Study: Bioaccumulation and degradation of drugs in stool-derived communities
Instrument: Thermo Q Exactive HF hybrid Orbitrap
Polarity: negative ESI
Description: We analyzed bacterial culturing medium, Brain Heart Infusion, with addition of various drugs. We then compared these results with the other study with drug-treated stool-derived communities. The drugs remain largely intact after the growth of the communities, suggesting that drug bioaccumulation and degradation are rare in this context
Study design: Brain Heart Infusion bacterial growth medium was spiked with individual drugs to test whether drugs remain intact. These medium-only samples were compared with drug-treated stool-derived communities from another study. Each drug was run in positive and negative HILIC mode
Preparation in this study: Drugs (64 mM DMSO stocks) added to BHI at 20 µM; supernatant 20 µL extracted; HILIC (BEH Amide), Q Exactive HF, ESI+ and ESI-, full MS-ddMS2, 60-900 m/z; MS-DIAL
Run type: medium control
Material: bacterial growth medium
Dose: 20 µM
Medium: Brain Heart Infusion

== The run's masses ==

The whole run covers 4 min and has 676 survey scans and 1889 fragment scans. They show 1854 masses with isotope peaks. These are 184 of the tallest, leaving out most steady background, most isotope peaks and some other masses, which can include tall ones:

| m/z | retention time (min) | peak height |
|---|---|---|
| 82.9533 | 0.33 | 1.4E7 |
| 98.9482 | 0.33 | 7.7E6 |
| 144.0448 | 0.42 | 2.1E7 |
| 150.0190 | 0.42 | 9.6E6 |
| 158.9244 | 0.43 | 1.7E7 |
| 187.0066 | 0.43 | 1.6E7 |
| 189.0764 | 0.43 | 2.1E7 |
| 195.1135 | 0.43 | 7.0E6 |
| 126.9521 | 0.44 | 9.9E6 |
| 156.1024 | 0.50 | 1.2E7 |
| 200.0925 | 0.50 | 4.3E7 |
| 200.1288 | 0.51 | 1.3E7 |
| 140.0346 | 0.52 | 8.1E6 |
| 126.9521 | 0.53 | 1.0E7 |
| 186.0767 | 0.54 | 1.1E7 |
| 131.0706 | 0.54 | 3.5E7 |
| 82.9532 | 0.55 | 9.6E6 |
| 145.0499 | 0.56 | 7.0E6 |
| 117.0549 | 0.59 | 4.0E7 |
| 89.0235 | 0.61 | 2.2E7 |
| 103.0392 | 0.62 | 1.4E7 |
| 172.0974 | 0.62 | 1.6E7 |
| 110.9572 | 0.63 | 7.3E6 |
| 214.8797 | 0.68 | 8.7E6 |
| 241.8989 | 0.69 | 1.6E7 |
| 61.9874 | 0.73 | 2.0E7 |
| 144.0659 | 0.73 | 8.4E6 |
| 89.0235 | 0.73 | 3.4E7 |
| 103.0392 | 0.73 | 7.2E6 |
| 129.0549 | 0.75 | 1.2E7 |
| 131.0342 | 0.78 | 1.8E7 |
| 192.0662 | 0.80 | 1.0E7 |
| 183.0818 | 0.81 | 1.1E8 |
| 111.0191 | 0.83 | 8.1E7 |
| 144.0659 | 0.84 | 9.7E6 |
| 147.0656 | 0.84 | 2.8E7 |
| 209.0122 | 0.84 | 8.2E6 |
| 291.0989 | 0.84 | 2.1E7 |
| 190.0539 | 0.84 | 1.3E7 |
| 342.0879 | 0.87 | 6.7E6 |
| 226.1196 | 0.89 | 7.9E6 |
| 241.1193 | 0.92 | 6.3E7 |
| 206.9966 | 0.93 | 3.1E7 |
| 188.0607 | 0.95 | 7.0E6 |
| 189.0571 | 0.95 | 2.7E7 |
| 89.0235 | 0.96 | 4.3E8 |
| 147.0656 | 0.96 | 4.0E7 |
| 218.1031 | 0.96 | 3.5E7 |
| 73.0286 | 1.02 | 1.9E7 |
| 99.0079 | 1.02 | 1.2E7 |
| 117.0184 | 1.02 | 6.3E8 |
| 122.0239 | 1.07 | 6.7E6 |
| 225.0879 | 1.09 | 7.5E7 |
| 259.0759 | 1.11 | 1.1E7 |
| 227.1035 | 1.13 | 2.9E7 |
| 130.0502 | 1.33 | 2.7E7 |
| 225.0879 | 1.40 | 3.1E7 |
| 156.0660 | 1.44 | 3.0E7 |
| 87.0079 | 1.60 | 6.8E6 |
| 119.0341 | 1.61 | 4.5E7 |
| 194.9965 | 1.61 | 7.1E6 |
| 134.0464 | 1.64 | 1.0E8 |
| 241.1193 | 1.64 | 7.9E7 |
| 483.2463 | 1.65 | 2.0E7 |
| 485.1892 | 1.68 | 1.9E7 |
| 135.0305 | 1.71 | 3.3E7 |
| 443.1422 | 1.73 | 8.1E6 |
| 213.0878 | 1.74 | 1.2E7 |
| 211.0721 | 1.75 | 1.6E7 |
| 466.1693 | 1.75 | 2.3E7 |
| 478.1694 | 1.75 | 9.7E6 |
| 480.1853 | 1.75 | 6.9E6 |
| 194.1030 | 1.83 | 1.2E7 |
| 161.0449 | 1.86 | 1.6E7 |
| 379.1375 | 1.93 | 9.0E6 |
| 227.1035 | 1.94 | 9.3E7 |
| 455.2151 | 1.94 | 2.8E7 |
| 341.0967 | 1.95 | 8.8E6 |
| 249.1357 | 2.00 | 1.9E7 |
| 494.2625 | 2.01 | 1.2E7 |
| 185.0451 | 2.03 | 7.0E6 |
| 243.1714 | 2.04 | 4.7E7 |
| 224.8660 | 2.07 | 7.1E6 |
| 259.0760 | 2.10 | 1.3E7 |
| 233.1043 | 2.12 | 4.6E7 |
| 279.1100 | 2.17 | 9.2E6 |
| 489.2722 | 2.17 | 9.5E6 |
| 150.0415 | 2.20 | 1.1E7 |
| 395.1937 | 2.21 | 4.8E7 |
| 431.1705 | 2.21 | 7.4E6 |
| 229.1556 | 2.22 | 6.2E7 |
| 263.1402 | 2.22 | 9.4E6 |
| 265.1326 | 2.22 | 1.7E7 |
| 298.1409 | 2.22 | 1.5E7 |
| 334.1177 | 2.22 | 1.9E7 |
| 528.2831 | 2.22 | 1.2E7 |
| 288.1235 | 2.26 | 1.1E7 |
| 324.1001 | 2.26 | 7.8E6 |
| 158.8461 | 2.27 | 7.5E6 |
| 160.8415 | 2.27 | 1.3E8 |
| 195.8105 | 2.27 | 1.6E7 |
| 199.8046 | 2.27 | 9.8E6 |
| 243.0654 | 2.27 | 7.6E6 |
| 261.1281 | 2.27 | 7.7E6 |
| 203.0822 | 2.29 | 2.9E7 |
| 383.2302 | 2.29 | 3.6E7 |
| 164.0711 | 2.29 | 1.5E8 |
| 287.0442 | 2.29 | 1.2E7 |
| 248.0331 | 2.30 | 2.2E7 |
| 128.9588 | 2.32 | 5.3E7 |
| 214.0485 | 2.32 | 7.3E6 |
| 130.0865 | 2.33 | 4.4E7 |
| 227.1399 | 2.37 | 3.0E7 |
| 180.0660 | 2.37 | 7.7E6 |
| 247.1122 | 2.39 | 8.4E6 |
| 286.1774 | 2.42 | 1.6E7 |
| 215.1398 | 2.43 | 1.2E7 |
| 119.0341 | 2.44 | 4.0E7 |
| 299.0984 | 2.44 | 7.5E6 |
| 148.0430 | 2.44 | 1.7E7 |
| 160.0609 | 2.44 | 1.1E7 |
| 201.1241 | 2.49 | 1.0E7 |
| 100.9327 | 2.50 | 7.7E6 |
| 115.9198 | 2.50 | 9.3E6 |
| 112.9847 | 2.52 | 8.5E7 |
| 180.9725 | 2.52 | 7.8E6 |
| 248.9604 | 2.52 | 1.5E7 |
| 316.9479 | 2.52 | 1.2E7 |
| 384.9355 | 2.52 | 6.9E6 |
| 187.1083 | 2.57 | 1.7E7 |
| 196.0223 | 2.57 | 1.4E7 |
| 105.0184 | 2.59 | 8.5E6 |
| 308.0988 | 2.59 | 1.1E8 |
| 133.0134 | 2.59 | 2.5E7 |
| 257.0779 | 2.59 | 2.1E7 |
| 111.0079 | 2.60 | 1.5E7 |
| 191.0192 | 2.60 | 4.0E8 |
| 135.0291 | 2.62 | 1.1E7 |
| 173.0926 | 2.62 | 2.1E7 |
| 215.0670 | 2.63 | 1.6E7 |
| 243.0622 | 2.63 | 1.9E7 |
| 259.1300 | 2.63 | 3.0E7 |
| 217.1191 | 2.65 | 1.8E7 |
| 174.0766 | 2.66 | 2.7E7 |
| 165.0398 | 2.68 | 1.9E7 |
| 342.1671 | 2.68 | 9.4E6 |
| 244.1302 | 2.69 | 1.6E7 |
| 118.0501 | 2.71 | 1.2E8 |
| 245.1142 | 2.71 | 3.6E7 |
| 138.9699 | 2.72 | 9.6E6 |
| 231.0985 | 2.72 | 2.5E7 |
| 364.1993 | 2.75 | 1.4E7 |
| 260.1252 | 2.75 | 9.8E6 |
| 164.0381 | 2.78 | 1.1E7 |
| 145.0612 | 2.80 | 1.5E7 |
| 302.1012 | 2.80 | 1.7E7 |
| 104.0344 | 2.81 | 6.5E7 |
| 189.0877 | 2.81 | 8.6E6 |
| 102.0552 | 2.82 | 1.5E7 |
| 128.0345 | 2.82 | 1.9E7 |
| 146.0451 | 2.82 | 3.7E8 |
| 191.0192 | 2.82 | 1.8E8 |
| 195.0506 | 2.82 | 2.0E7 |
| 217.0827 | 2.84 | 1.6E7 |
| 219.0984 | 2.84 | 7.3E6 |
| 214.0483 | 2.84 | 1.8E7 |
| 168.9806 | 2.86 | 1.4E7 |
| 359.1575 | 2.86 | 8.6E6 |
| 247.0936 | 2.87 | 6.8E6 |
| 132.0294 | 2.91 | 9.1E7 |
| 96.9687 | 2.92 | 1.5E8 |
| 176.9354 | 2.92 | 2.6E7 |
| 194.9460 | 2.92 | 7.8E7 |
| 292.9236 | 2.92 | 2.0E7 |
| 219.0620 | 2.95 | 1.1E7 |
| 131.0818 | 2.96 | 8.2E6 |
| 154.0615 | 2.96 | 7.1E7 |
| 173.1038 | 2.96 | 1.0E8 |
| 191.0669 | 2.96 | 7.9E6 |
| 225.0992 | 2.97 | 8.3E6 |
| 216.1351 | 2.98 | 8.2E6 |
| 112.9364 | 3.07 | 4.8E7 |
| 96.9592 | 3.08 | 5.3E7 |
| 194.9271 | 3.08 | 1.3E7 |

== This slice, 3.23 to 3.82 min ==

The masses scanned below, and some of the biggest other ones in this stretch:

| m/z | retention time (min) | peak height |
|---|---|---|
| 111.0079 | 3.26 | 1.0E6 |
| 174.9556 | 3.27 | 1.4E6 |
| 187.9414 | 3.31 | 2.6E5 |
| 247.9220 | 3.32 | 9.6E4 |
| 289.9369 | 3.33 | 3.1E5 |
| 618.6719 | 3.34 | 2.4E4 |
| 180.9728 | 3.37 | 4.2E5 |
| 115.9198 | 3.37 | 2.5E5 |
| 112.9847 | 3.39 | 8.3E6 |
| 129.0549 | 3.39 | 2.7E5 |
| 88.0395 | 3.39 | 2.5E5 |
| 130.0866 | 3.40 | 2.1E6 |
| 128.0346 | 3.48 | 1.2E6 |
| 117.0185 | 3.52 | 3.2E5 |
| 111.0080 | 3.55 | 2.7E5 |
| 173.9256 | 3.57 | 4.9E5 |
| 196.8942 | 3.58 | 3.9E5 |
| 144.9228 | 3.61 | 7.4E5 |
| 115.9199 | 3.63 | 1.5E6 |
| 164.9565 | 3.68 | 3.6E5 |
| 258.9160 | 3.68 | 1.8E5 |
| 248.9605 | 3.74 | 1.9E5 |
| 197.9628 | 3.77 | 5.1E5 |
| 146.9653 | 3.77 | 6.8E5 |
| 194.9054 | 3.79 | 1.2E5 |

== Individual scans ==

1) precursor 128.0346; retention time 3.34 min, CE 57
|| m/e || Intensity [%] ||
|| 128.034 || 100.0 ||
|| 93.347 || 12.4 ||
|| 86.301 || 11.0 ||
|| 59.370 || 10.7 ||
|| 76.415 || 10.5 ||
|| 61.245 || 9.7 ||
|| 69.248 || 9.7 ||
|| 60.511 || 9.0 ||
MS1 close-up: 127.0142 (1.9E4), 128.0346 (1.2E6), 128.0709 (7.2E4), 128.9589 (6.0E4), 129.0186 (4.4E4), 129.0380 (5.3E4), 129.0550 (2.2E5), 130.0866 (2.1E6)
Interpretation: Ion formula C5H6NO3-; adduct and structure open. A better scan would help confirm this.

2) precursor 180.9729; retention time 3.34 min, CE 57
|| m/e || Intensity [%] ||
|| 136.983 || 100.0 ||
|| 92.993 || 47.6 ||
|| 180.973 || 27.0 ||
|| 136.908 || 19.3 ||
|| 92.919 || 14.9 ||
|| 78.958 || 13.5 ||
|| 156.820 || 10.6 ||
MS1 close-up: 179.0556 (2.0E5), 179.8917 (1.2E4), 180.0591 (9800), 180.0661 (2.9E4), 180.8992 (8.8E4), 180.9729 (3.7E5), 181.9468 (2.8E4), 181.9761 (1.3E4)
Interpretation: Likely inorganic or metal-containing ion. Confidence 0.80.

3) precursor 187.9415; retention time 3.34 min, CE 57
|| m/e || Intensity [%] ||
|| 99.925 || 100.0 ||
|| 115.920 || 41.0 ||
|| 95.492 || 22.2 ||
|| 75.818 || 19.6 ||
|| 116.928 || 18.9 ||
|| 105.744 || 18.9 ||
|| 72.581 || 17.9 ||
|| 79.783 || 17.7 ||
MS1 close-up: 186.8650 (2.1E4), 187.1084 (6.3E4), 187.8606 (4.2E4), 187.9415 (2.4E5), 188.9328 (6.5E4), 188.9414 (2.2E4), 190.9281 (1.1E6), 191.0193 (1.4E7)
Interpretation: Likely inorganic or metal-containing ion. Confidence 0.80.

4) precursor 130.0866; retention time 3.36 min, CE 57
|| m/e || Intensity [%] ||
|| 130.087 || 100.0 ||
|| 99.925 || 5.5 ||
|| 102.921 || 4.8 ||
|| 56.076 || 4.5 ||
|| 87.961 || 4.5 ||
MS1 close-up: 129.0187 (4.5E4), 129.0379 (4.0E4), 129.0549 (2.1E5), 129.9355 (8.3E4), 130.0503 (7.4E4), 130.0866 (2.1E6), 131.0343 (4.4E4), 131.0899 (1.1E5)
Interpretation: Tentative composition C6H12NO2-.

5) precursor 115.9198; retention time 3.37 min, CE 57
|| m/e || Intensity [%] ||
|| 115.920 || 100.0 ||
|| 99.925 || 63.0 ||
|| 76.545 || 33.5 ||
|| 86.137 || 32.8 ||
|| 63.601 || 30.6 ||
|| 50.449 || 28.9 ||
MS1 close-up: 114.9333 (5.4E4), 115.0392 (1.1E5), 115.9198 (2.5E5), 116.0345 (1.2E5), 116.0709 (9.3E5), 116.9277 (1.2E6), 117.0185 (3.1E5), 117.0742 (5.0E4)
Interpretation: Likely inorganic or metal-containing ion. A better scan would help confirm this. Confidence 0.78. The spectrum may be mixed.

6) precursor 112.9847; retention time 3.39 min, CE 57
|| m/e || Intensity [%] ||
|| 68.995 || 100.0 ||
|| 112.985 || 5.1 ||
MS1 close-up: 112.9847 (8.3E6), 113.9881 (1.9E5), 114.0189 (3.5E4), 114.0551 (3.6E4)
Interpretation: Likely Trifluoroacetic acid, O=C(O)C(F)(F)F (C2HF3O2, [M-H]-). A better scan would help confirm this. Confidence 0.77.
Candidates for C2HF3O2 [M-H]-, with the chance of each:
- Trifluoroacetic acid, O=C(O)C(F)(F)F 0.77
- none of these 0.23
Peaks:
- 112.985 C2F3O2- precursor
- 68.995 CF3- (loss of CO2)

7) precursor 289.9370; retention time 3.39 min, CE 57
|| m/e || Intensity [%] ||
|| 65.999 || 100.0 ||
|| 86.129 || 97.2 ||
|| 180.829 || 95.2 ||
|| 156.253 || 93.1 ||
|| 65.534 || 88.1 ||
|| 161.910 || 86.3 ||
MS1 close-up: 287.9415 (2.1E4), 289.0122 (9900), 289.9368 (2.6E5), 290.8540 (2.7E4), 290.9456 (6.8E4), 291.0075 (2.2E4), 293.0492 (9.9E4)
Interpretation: Likely inorganic or metal-containing ion. A better scan would help confirm this. Confidence 0.78.

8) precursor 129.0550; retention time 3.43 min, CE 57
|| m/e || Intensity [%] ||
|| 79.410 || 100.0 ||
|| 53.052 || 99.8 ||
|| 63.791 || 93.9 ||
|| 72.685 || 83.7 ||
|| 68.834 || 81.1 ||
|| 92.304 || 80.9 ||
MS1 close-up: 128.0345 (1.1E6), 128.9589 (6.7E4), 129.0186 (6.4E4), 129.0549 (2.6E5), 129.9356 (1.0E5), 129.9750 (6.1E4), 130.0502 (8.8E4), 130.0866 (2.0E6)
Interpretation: Tentative composition C6H9O3-. A better scan would help confirm this. Much of the strong signal is not assigned to this ion.

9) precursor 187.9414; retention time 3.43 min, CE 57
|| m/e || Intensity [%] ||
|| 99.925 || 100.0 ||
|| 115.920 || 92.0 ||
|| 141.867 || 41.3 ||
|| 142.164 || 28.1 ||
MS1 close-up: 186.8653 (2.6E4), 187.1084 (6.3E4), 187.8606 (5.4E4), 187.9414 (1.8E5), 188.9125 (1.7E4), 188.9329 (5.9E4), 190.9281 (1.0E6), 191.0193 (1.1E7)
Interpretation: Likely inorganic or metal-containing ion. Confidence 0.80.

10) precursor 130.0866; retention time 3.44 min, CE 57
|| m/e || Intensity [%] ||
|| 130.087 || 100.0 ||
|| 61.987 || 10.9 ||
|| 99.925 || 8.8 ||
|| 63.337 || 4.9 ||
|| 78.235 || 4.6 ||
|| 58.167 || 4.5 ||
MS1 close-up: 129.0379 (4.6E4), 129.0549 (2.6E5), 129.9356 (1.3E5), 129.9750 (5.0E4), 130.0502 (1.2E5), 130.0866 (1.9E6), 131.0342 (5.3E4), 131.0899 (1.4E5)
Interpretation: Tentative composition C6H12NO2-. A better scan would help confirm this.

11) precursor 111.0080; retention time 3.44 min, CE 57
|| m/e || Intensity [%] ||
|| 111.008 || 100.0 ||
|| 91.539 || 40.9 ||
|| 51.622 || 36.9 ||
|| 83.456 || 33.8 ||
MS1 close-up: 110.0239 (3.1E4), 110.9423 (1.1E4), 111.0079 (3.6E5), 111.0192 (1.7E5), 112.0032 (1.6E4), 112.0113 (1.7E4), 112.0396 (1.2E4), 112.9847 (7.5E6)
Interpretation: Ion formula C5H3O3-; adduct and structure open. A better scan would help confirm this. Much of the strong signal is not assigned to this ion.

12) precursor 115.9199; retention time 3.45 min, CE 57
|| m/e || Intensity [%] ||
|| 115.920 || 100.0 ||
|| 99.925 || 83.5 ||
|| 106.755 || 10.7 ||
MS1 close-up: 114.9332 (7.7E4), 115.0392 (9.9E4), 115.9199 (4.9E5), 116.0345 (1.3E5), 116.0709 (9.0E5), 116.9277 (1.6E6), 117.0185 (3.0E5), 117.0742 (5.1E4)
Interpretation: Likely inorganic or metal-containing ion. A better scan would help confirm this. Confidence 0.78. The spectrum may be mixed.

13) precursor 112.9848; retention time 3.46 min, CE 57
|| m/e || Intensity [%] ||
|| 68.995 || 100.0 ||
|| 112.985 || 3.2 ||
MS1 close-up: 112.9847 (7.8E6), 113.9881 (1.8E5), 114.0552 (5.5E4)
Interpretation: [M-H]- of C2HF3O2; best candidate, uncertain: Trifluoroacetic acid, O=C(O)C(F)(F)F. A better scan would help confirm this. Confidence 0.55.
Candidates for C2HF3O2 [M-H]-, with the chance of each:
- Trifluoroacetic acid, O=C(O)C(F)(F)F 0.55
- none of these 0.45
Peaks:
- 112.985 C2F3O2- precursor
- 68.995 CF3- (loss of CO2)

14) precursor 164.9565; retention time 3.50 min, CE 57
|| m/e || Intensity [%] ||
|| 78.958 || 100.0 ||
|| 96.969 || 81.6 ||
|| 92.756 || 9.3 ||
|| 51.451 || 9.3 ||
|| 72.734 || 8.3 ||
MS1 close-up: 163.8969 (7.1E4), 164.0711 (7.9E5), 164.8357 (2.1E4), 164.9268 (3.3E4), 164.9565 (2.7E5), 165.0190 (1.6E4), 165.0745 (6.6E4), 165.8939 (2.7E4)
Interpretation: Tentative composition C2H3ClNaO5-. This ion alone may not settle the call. Confidence 0.70.
Peaks:
- 96.969 CH2ClO3- (loss of CHNaO2)
- 78.958 CClO2- (loss of CH3NaO3)

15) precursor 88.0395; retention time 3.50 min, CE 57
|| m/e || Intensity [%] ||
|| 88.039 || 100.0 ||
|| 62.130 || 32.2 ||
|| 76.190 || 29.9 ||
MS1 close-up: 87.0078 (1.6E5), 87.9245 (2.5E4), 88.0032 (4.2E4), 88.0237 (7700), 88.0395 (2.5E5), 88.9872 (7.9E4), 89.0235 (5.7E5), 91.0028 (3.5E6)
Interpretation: Tentative composition C3H6NO2-. Possibly formed in the source.

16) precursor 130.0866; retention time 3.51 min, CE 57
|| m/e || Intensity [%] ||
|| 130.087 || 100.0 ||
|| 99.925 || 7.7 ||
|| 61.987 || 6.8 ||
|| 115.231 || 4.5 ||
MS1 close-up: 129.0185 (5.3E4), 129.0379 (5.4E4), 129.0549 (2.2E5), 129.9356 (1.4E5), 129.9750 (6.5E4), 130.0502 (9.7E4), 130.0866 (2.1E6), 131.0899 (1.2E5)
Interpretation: Ion formula C6H12NO2-; adduct and structure open. A better scan would help confirm this.

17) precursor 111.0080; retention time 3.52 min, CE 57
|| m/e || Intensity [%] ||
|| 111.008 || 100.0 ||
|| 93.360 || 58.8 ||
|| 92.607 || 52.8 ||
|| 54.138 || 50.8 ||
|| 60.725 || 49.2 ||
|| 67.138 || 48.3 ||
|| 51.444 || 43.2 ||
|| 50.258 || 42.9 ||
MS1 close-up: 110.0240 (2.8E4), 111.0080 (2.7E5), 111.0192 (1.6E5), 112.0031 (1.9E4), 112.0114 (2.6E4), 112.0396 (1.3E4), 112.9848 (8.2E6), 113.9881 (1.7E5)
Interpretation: Tentative composition C5H3O3-. A better scan would help confirm this. Much of the strong signal is not assigned to this ion.

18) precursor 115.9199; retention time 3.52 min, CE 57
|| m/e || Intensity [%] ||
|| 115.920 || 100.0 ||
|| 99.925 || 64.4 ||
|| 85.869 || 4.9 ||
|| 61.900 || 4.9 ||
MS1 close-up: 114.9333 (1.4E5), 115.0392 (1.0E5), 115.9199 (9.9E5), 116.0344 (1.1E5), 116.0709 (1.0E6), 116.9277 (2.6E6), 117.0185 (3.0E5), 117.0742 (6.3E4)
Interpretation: Likely inorganic or metal-containing ion. A better scan would help confirm this. Confidence 0.78. The spectrum may be mixed.

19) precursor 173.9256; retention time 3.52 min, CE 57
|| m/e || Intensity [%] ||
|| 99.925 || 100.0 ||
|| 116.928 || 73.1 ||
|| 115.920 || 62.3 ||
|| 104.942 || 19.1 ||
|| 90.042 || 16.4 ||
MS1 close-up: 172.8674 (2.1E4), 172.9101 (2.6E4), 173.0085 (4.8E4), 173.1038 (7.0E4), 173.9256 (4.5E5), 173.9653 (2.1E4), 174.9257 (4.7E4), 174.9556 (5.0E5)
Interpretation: Likely metal adduct ion. Confidence 0.86.

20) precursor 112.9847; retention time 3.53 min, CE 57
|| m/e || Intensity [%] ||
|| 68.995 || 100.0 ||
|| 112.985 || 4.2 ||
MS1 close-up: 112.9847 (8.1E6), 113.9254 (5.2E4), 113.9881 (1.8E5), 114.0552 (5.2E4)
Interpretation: [M-H]- of C2HF3O2; best candidate, uncertain: Trifluoroacetic acid, O=C(O)C(F)(F)F. A better scan would help confirm this. Confidence 0.55.
Candidates for C2HF3O2 [M-H]-, with the chance of each:
- Trifluoroacetic acid, O=C(O)C(F)(F)F 0.55
- none of these 0.45
Peaks:
- 112.985 C2F3O2- precursor
- 68.995 CF3- (loss of CO2)

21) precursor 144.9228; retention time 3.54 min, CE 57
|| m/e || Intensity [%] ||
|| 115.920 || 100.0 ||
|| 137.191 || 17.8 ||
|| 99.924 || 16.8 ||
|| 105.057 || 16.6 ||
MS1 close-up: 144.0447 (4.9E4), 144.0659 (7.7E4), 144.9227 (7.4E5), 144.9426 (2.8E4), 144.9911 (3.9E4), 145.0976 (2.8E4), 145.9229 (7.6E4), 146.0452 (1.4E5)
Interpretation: Likely iron adduct ion: FeC2HO4-. A better scan would help confirm this. Confidence 0.91.

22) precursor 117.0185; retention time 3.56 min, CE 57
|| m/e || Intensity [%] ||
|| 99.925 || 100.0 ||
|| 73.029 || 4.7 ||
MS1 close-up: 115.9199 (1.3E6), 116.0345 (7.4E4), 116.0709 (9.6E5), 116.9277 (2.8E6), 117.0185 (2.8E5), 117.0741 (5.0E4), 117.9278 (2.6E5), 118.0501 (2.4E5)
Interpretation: Ion formula C4H5O4-; adduct and structure open. The spectrum may be mixed.

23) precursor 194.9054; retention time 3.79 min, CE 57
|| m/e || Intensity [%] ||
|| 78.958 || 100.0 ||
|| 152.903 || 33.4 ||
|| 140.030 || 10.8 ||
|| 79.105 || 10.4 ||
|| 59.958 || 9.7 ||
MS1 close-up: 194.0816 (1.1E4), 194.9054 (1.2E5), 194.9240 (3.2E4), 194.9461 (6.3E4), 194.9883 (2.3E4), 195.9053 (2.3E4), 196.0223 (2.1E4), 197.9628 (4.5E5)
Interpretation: Likely inorganic or metal-containing ion. Confidence 0.65. The spectrum may be mixed.

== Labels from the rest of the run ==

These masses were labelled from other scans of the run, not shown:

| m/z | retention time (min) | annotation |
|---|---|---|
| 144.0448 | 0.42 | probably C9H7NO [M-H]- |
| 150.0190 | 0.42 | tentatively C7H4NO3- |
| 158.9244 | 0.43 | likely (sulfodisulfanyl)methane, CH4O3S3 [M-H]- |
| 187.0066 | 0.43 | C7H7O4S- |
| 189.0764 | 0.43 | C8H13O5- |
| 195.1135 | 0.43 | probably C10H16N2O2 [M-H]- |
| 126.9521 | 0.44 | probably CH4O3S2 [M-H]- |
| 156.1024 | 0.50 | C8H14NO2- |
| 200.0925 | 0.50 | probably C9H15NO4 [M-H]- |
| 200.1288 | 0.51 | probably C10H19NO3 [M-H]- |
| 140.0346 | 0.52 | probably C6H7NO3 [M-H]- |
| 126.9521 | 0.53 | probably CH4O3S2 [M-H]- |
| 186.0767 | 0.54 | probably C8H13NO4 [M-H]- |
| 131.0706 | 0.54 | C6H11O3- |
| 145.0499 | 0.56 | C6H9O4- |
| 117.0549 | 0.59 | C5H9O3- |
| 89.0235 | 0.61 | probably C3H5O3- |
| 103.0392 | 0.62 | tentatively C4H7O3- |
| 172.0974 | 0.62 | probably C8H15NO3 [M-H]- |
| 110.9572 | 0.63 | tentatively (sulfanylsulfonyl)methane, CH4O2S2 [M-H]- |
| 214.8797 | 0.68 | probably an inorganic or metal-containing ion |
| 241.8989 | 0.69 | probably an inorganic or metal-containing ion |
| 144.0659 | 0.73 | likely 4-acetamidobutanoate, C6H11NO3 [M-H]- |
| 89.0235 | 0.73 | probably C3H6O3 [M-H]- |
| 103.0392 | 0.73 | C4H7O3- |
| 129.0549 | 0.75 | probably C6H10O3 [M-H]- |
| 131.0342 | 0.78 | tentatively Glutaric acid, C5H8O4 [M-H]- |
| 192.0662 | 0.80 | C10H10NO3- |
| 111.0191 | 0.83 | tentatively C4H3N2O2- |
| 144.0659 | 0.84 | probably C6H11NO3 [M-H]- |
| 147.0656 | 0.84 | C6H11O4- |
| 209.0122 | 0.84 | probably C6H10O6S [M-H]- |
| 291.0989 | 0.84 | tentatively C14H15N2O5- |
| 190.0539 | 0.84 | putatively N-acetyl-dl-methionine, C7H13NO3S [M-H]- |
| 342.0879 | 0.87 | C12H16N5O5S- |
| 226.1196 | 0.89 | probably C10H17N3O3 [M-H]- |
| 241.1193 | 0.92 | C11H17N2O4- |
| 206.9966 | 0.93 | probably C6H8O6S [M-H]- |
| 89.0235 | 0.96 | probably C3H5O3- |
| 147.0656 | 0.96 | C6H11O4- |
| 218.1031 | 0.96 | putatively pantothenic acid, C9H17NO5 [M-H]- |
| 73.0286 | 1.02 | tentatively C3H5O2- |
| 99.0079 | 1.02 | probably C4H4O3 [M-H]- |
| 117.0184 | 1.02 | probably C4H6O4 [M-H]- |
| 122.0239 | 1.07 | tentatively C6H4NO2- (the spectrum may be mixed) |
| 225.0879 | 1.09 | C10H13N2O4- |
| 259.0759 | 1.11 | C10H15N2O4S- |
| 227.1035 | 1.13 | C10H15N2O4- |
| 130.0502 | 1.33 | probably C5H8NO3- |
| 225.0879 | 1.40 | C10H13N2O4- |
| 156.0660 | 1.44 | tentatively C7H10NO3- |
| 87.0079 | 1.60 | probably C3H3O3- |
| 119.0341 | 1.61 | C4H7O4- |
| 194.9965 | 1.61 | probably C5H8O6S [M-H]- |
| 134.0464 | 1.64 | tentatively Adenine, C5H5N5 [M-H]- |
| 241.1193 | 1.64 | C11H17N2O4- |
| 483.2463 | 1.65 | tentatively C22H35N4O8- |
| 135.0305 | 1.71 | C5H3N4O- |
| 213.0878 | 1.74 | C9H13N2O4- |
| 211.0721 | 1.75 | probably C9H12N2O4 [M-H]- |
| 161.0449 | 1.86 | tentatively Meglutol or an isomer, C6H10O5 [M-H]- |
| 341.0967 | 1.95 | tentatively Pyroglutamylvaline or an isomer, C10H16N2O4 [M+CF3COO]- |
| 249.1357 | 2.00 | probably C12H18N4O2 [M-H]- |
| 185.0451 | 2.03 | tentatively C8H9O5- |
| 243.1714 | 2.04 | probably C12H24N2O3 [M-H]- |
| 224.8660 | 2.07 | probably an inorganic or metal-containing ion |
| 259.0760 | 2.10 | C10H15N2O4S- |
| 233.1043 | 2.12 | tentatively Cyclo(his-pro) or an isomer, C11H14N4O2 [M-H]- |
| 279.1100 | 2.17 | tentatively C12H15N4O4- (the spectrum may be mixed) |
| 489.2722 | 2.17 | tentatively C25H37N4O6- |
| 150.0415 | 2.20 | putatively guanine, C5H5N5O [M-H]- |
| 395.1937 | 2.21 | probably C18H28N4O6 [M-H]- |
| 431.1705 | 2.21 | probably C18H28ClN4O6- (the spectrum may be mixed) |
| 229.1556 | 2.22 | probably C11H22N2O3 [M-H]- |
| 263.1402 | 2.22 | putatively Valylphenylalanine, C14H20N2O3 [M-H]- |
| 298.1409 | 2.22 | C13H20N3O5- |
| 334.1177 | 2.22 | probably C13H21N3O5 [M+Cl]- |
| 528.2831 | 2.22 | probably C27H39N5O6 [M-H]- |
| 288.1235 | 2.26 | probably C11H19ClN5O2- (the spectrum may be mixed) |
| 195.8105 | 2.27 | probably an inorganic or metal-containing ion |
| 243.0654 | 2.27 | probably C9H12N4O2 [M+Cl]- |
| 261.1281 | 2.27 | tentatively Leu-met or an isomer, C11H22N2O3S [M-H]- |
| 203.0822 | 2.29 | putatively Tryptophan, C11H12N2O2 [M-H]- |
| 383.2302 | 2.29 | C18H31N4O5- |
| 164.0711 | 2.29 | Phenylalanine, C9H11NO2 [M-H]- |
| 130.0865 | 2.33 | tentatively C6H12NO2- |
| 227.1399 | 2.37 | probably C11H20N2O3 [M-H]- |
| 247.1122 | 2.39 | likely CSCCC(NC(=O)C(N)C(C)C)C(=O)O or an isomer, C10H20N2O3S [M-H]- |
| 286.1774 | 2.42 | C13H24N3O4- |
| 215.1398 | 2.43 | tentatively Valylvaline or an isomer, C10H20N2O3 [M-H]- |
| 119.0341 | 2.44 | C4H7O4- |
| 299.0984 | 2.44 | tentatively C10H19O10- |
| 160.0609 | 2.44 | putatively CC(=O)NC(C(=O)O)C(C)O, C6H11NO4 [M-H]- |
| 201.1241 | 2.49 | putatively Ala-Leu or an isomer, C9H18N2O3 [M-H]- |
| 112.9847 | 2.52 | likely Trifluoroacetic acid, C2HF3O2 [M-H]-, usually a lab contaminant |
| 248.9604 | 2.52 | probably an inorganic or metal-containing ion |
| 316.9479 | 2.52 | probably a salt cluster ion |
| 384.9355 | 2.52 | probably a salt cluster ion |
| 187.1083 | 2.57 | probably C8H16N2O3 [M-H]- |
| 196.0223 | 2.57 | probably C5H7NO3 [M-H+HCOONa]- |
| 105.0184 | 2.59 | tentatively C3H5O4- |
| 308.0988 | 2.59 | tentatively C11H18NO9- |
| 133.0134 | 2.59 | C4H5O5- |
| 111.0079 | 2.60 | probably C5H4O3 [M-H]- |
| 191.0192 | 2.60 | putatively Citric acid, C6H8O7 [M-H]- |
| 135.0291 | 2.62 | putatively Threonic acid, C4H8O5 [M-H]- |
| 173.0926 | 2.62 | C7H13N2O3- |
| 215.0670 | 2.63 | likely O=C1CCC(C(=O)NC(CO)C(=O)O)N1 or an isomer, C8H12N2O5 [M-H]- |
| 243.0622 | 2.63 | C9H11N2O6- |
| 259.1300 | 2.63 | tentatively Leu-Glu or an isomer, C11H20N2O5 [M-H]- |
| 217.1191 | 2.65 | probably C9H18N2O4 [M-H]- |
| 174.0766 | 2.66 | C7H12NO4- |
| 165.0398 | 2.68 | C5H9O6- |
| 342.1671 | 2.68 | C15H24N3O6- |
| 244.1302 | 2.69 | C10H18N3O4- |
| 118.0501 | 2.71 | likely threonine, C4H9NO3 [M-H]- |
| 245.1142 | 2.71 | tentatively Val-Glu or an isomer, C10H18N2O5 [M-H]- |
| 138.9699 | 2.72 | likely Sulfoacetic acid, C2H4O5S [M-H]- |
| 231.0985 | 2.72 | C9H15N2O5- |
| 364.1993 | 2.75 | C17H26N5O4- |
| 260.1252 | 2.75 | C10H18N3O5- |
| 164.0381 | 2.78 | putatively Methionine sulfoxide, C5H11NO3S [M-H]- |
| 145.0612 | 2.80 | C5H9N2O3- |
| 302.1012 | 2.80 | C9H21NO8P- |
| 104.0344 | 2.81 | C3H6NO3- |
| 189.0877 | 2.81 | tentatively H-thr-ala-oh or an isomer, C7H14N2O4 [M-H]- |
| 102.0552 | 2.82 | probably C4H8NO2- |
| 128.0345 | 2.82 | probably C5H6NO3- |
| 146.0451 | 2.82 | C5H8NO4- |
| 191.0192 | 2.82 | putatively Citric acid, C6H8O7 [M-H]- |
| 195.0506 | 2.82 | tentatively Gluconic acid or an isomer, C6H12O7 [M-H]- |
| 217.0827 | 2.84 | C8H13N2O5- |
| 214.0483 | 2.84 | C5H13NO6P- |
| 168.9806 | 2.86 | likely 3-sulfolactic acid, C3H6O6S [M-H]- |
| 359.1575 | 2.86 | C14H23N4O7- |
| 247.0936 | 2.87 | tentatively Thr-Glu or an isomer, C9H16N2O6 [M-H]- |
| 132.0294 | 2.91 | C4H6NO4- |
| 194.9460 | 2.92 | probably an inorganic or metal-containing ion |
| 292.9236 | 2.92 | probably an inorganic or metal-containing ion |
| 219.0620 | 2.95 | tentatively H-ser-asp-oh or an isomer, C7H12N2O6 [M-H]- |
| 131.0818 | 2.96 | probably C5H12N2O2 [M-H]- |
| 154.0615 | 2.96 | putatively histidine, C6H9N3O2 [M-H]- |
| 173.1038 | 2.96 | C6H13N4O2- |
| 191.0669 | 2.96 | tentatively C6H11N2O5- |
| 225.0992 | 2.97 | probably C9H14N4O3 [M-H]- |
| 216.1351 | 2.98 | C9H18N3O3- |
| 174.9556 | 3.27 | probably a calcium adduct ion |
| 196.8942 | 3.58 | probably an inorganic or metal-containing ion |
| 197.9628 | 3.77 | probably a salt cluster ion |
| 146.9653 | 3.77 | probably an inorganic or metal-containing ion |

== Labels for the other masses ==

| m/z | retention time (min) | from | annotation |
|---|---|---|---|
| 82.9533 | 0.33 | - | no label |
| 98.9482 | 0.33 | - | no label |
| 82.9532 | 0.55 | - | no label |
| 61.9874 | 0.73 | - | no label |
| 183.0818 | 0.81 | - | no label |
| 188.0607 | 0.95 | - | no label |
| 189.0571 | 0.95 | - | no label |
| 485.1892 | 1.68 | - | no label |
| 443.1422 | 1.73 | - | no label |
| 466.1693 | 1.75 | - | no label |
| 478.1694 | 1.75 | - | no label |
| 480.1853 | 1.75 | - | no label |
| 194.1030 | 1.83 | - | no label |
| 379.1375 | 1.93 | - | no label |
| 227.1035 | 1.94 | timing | probably [M-H]- of the molecule that gives 341.0967 (tentatively Pyroglutamylvaline or an isomer) |
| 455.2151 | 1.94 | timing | probably [2M-H]- of the molecule that gives 341.0967 (tentatively Pyroglutamylvaline or an isomer) |
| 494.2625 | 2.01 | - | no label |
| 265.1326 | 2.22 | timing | probably [M+Cl]- of the molecule that gives 229.1556 (C11H22N2O3) |
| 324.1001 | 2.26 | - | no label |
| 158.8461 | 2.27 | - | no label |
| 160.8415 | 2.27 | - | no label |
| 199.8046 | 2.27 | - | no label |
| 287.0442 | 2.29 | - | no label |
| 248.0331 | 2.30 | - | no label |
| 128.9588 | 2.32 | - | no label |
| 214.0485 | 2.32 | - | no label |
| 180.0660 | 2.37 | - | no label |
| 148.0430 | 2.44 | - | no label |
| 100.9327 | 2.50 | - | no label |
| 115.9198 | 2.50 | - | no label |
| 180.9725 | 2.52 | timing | probably [M-H+HCOONa]- of the molecule that gives 112.9847 (likely Trifluoroacetic acid), usually a lab contaminant |
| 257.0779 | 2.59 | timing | probably [2M-H]- of the molecule that gives 196.0223 (C5H7NO3) |
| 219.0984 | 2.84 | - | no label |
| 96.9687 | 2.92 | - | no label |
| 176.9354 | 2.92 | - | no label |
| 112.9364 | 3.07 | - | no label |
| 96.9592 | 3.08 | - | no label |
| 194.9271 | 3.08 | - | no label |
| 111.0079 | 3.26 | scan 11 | probably C5H3O3- (the spectrum may be mixed) |
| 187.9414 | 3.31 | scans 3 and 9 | probably an inorganic or metal-containing ion |
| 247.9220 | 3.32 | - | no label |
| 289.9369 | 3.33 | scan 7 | probably an inorganic or metal-containing ion |
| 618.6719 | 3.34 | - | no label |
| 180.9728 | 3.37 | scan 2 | probably an inorganic or metal-containing ion |
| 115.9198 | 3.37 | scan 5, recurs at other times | probably an inorganic or metal-containing ion (perhaps background, or a peak's tail) |
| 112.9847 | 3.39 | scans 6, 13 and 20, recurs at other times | likely Trifluoroacetic acid, C2HF3O2 [M-H]-, usually a lab contaminant (perhaps background, or a peak's tail) |
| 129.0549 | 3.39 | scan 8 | tentatively C6H9O3- (the spectrum may be mixed) |
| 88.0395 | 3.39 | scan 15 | tentatively C3H6NO2- |
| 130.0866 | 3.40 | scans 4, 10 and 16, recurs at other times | tentatively C6H12NO2- (perhaps background, or a peak's tail) |
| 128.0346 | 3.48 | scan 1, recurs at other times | probably C5H6NO3- (perhaps background, or a peak's tail) |
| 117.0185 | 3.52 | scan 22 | probably C4H5O4- (the spectrum may be mixed) |
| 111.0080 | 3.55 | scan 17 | tentatively C5H3O3- (the spectrum may be mixed) |
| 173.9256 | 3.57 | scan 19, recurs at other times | probably a metal adduct ion (perhaps background, or a peak's tail) |
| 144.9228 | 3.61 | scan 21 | probably an iron adduct ion |
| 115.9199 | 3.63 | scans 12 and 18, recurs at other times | probably an inorganic or metal-containing ion (perhaps background, or a peak's tail) |
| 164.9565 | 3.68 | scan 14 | tentatively C2H3ClNaO5- |
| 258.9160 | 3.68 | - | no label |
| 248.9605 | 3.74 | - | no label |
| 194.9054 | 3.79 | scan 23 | probably an inorganic or metal-containing ion |

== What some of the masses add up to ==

- At 1.95 min, 3 masses probably come from one molecule, tentatively Pyroglutamylvaline or an isomer (C10H16N2O4): 341.0967 [M+CF3COO]-, 227.1035 [M-H]- and 455.2151 [2M-H]-.
- At 2.22 min, 2 masses probably come from one molecule, C11H22N2O3: 229.1556 [M-H]- and 265.1326 [M+Cl]-.
- At 2.52 min, 2 masses probably come from one molecule, likely Trifluoroacetic acid (C2HF3O2), usually a lab contaminant: 112.9847 [M-H]- and 180.9725 [M-H+HCOONa]-.
- At 2.57 min, 2 masses probably come from one molecule, C5H7NO3: 196.0223 [M-H+HCOONa]- and 257.0779 [2M-H]-.